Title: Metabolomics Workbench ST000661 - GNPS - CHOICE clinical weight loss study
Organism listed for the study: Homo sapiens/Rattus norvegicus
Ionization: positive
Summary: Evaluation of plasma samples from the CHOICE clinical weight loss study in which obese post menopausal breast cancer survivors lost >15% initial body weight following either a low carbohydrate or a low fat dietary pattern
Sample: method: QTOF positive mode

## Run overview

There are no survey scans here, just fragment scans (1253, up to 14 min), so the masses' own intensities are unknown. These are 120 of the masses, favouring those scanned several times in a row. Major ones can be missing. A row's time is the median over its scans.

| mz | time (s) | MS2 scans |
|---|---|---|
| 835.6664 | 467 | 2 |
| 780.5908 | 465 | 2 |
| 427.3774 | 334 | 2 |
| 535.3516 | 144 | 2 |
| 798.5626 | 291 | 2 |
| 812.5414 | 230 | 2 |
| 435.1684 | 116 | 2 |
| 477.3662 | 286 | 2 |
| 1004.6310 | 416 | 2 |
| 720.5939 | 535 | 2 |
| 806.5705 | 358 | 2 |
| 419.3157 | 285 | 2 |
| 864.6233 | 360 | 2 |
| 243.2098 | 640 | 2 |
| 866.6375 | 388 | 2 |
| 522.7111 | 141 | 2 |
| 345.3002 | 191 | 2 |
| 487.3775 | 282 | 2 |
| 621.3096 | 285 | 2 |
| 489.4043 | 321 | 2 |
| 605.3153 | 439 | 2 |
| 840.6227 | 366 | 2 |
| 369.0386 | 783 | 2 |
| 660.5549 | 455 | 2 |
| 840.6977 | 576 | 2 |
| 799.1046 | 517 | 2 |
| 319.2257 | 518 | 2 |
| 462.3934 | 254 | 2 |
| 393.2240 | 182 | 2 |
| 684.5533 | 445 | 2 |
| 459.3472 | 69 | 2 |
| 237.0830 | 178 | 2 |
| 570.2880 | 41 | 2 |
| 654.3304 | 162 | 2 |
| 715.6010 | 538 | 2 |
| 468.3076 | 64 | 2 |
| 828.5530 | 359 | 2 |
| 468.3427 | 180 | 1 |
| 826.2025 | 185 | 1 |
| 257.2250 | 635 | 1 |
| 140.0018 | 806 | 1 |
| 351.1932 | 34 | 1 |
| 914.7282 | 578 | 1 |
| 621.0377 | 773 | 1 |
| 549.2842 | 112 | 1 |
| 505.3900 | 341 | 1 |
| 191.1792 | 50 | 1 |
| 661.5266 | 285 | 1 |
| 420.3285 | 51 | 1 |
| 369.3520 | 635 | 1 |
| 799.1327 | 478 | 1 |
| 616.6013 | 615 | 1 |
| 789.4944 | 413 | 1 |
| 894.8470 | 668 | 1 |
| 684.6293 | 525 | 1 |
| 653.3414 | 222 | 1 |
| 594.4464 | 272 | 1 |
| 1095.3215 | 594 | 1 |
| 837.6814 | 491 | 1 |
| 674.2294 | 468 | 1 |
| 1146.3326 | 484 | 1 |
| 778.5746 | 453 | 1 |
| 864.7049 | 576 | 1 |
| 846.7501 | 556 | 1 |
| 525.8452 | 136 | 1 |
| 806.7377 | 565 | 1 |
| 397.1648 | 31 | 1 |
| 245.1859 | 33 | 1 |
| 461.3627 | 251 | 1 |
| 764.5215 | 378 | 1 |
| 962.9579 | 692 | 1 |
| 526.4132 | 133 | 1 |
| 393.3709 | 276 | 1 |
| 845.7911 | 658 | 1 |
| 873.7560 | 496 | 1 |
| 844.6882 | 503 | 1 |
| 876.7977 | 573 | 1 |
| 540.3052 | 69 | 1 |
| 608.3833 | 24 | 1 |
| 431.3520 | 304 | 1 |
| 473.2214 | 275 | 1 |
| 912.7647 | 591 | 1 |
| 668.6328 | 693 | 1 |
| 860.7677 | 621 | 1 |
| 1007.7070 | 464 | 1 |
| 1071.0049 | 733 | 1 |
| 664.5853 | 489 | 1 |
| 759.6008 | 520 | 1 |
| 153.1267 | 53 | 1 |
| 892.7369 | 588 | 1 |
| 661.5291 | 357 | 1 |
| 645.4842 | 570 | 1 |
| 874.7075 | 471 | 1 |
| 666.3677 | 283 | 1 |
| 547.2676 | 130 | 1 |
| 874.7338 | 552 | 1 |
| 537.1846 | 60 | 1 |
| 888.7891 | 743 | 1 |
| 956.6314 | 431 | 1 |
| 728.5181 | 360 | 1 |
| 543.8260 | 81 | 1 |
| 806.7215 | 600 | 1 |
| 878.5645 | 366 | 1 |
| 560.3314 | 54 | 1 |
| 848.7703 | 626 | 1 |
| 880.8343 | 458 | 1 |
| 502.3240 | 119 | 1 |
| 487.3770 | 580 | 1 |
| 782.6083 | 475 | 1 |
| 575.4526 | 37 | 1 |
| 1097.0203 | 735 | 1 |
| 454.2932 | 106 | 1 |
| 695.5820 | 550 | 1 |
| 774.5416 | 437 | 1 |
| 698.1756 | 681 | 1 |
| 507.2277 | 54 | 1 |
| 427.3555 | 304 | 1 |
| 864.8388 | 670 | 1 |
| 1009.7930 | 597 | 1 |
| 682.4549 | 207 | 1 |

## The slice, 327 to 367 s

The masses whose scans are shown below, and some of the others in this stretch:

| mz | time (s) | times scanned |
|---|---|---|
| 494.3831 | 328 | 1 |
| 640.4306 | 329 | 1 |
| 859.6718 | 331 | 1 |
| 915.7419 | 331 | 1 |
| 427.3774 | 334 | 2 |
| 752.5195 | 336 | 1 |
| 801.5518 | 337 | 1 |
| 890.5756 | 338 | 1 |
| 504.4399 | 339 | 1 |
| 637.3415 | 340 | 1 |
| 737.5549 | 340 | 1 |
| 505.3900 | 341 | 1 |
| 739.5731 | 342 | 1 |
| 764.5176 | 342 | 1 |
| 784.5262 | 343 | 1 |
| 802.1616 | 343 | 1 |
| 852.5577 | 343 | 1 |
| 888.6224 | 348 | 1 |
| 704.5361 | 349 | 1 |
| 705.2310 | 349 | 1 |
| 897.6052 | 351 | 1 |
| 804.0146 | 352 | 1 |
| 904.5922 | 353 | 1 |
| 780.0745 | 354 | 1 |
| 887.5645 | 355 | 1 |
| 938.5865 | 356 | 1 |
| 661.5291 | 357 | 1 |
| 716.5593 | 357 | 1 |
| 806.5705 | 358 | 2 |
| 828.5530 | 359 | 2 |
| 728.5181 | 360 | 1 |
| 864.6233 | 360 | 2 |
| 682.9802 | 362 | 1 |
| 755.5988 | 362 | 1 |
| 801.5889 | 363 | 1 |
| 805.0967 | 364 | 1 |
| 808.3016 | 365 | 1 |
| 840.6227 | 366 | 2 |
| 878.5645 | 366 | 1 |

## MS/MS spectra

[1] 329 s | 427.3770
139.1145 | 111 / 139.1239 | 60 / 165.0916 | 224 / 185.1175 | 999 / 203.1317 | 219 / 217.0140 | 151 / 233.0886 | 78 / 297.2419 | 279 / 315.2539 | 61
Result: C26H51O4+; most likely C26H50O4 as [M+H]+. No structure assigned. Likely class: Fatty Acyls.
Peak formulas, by exact mass:
- m/z 165.0916 C10H13O2+
- m/z 185.1175 C10H17O3+
- m/z 297.2419 C18H33O3+
- m/z 315.2539 C18H35O4+

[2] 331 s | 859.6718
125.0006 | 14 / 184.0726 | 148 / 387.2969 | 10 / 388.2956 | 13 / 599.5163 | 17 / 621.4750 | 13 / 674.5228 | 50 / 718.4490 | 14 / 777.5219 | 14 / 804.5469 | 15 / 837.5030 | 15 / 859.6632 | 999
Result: Best ion formula, uncertain: C51H92N2O6P+. This scan alone may not settle the call.
Peak formulas, by exact mass:
- m/z 125.0006 C2H6O4P+
- m/z 184.0726 C5H15NO4P+
- m/z 388.2956 C21H43NO3P+
- m/z 621.4750 C36H66N2O4P+
- m/z 859.6632 C51H92N2O6P+ precursor

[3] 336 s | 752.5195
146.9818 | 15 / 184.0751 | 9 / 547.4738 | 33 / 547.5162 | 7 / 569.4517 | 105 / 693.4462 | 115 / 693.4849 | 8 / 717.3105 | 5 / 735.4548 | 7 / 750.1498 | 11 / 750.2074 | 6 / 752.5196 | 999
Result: C40H76NNaO8P+; most likely C40H76NO8P as [M+Na]+. No structure assigned. Likely class: Glycerophospholipids.
Peak formulas, by exact mass:
- m/z 146.9818 C2H5NaO4P+
- m/z 184.0751 C12H10NO+
- m/z 547.4738 C35H63O4+
- m/z 693.4462 C37H67NaO8P+ loss of C3H9N
- m/z 752.5196 C40H76NNaO8P+ precursor

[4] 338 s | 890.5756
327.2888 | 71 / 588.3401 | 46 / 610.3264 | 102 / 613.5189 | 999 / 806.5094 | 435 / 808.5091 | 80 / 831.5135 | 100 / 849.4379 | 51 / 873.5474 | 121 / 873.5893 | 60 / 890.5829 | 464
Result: Lipid: PI 37:4 (C46H81O13P, [M+NH4]+). Sum composition; the individual chains are not resolved.
Peak formulas, by exact mass:
- m/z 327.2888 C20H39O3+
- m/z 613.5189 C40H69O4+
- m/z 806.5094 C45H75O10P+•
- m/z 873.5474 C46H82O13P+ loss of NH3
- m/z 890.5829 C46H85NO13P+ precursor

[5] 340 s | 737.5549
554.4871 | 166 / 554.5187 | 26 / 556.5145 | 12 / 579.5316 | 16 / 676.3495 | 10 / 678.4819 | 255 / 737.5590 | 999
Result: C40H79N2NaO6P+; most likely C40H79N2O6P as [M+Na]+. No structure assigned.
Peak formulas, by exact mass:
- m/z 678.4819 C37H70NNaO6P+ loss of C3H9N
- m/z 737.5590 C40H79N2NaO6P+ precursor

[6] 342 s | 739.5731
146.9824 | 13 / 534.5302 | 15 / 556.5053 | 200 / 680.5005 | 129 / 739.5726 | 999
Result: C40H81N2NaO6P+; most likely C40H81N2O6P as [M+Na]+. No structure assigned. Likely class: Sphingolipids.
Peak formulas, by exact mass:
- m/z 146.9824 C2H5NaO4P+
- m/z 556.5053 C35H67NNaO2+
- m/z 680.5005 C37H72NNaO6P+ loss of C3H9N
- m/z 739.5726 C40H81N2NaO6P+ precursor

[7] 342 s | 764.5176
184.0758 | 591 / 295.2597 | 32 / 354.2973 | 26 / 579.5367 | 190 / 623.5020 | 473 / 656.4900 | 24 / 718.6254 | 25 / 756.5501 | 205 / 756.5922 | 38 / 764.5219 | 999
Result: The ion is C43H75NO8P+. Likely class: Glycerophospholipids.
Peak formulas, by exact mass:
- m/z 184.0758 C12H10NO+
- m/z 579.5367 C37H71O4+
- m/z 764.5219 C43H75NO8P+ precursor

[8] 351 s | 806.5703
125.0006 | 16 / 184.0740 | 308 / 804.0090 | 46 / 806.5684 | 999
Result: [M+H]+ of PC 38:6, C46H80NO8P (rule-based lipid annotation). Only the total of carbons and double bonds is known.
Peak formulas, by exact mass:
- m/z 125.0006 C2H6O4P+
- m/z 184.0740 C5H15NO4P+
- m/z 806.5684 C46H81NO8P+ precursor

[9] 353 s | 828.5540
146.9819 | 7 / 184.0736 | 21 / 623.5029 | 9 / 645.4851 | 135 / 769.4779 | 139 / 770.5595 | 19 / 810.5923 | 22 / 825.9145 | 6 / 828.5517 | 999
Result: Appears at about the same time as scan 8, and together they fit one molecule, C46H80NO8P, as [M+H]+ there and [M+Na]+ here. So this ion is probably C46H80NNaO8P+.
Peak formulas, by exact mass:
- m/z 146.9819 C2H5NaO4P+
- m/z 769.4779 C43H71NaO8P+ loss of C3H9N
- m/z 828.5517 C46H80NNaO8P+ precursor

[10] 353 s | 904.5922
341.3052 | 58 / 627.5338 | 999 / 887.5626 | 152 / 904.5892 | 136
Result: C47H87NO13P+; most likely C47H83O13P as [M+NH4]+. No structure assigned. Likely class: Glycerophospholipids.
Peak formulas, by exact mass:
- m/z 341.3052 C21H41O3+
- m/z 627.5338 C41H71O4+
- m/z 887.5626 C47H84O13P+ loss of NH3
- m/z 904.5892 C47H87NO13P+ precursor

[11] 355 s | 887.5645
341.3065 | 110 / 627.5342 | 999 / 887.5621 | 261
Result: Comes out with scan 10, and the two masses fit one molecule, C47H83O13P, as [M+NH4]+ there and [M+H]+ here. So this ion is probably C47H84O13P+.
Peak formulas, by exact mass:
- m/z 341.3065 C21H41O3+
- m/z 627.5342 C41H71O4+
- m/z 887.5621 C47H84O13P+ precursor

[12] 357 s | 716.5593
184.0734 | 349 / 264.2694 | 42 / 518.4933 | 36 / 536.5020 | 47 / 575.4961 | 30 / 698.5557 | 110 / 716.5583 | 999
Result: ether phosphatidylcholine; PC O-32:2; C40H78NO7P; [M+H]+. Only the total of carbons and double bonds is known.
Peak formulas, by exact mass:
- m/z 184.0734 C5H15NO4P+
- m/z 264.2694 C18H34N+
- m/z 518.4933 C34H64NO2+
- m/z 536.5020 C34H66NO3+
- m/z 716.5583 C40H79NO7P+ precursor

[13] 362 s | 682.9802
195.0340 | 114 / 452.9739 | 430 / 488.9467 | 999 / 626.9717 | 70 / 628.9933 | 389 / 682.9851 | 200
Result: Reads as inorganic or metal-containing ion.

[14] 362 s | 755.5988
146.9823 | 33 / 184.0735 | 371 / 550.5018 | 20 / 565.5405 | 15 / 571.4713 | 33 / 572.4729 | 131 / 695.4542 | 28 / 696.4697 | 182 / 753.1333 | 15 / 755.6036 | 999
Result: C43H84N2O6P+; most likely C43H83N2O6P as [M+H]+. No structure assigned. Likely class: Sphingolipids.
Peak formulas, by exact mass:
- m/z 184.0735 C5H15NO4P+
- m/z 755.6036 C43H84N2O6P+ precursor

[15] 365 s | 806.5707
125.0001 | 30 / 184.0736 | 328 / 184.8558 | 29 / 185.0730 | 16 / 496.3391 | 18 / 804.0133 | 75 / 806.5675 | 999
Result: Level 3: PC 38:6 | C46H80NO8P | [M+H]+.
Peak formulas, by exact mass:
- m/z 125.0001 C2H6O4P+
- m/z 184.0736 C5H15NO4P+
- m/z 496.3391 C24H51NO7P+
- m/z 806.5675 C46H81NO8P+ precursor

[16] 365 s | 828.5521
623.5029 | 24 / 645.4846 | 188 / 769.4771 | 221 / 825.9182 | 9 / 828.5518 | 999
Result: This mass peaks at the same time as that of scan 8, and together they fit one molecule, C46H80NO8P, as [M+H]+ there and [M+Na]+ here. That would make the ion C46H80NNaO8P+.
Peak formulas, by exact mass:
- m/z 769.4771 C43H71NaO8P+ loss of C3H9N
- m/z 828.5518 C46H80NNaO8P+ precursor

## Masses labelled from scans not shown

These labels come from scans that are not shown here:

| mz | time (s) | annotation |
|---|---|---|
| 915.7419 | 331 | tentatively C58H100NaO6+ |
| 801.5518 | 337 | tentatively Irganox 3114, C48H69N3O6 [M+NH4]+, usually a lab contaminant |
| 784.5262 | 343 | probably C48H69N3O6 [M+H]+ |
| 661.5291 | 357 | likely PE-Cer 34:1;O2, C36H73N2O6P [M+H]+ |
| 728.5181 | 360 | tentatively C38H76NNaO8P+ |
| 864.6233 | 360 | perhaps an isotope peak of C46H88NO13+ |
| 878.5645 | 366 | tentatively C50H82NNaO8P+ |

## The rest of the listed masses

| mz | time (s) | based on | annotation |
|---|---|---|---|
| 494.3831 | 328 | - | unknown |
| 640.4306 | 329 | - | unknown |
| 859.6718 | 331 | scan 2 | tentatively C51H92N2O6P+ |
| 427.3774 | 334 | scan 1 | probably C26H50O4 [M+H]+ |
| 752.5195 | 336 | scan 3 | probably C40H76NO8P [M+Na]+ |
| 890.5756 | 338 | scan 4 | PI 37:4, C46H81O13P [M+NH4]+ |
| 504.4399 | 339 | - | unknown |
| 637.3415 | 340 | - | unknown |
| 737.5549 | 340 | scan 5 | probably C40H79N2O6P [M+Na]+ |
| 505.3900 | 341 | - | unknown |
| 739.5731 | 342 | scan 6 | probably C40H81N2O6P [M+Na]+ |
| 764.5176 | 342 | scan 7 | C43H75NO8P+ |
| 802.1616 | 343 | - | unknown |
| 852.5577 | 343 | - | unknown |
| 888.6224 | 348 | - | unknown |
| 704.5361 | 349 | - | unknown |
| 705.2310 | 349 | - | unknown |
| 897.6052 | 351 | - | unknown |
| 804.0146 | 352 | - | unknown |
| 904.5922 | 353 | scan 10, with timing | probably [M+NH4]+ of the molecule that gives 887.5645 (C47H83O13P) |
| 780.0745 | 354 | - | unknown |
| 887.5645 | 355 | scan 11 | probably C47H83O13P [M+H]+ |
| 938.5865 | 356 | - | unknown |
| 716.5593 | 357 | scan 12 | PC O-32:2, C40H78NO7P [M+H]+ |
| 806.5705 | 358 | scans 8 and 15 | PC 38:6, C46H80NO8P [M+H]+ |
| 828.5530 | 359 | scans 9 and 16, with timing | probably [M+Na]+ of the molecule that gives 806.5705 (PC 38:6) |
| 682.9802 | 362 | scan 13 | probably an inorganic or metal-containing ion |
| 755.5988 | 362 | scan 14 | probably C43H83N2O6P [M+H]+ |
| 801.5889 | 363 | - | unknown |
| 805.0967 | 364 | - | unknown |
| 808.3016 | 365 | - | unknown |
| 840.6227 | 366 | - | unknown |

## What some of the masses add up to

- At 355 s, 2 masses probably come from one molecule, C47H83O13P: 887.5645 [M+H]+ and 904.5922 [M+NH4]+.
- At 358 s, 2 masses probably come from one molecule, PC 38:6 (C46H80NO8P): 806.5705 [M+H]+ and 828.5530 [M+Na]+.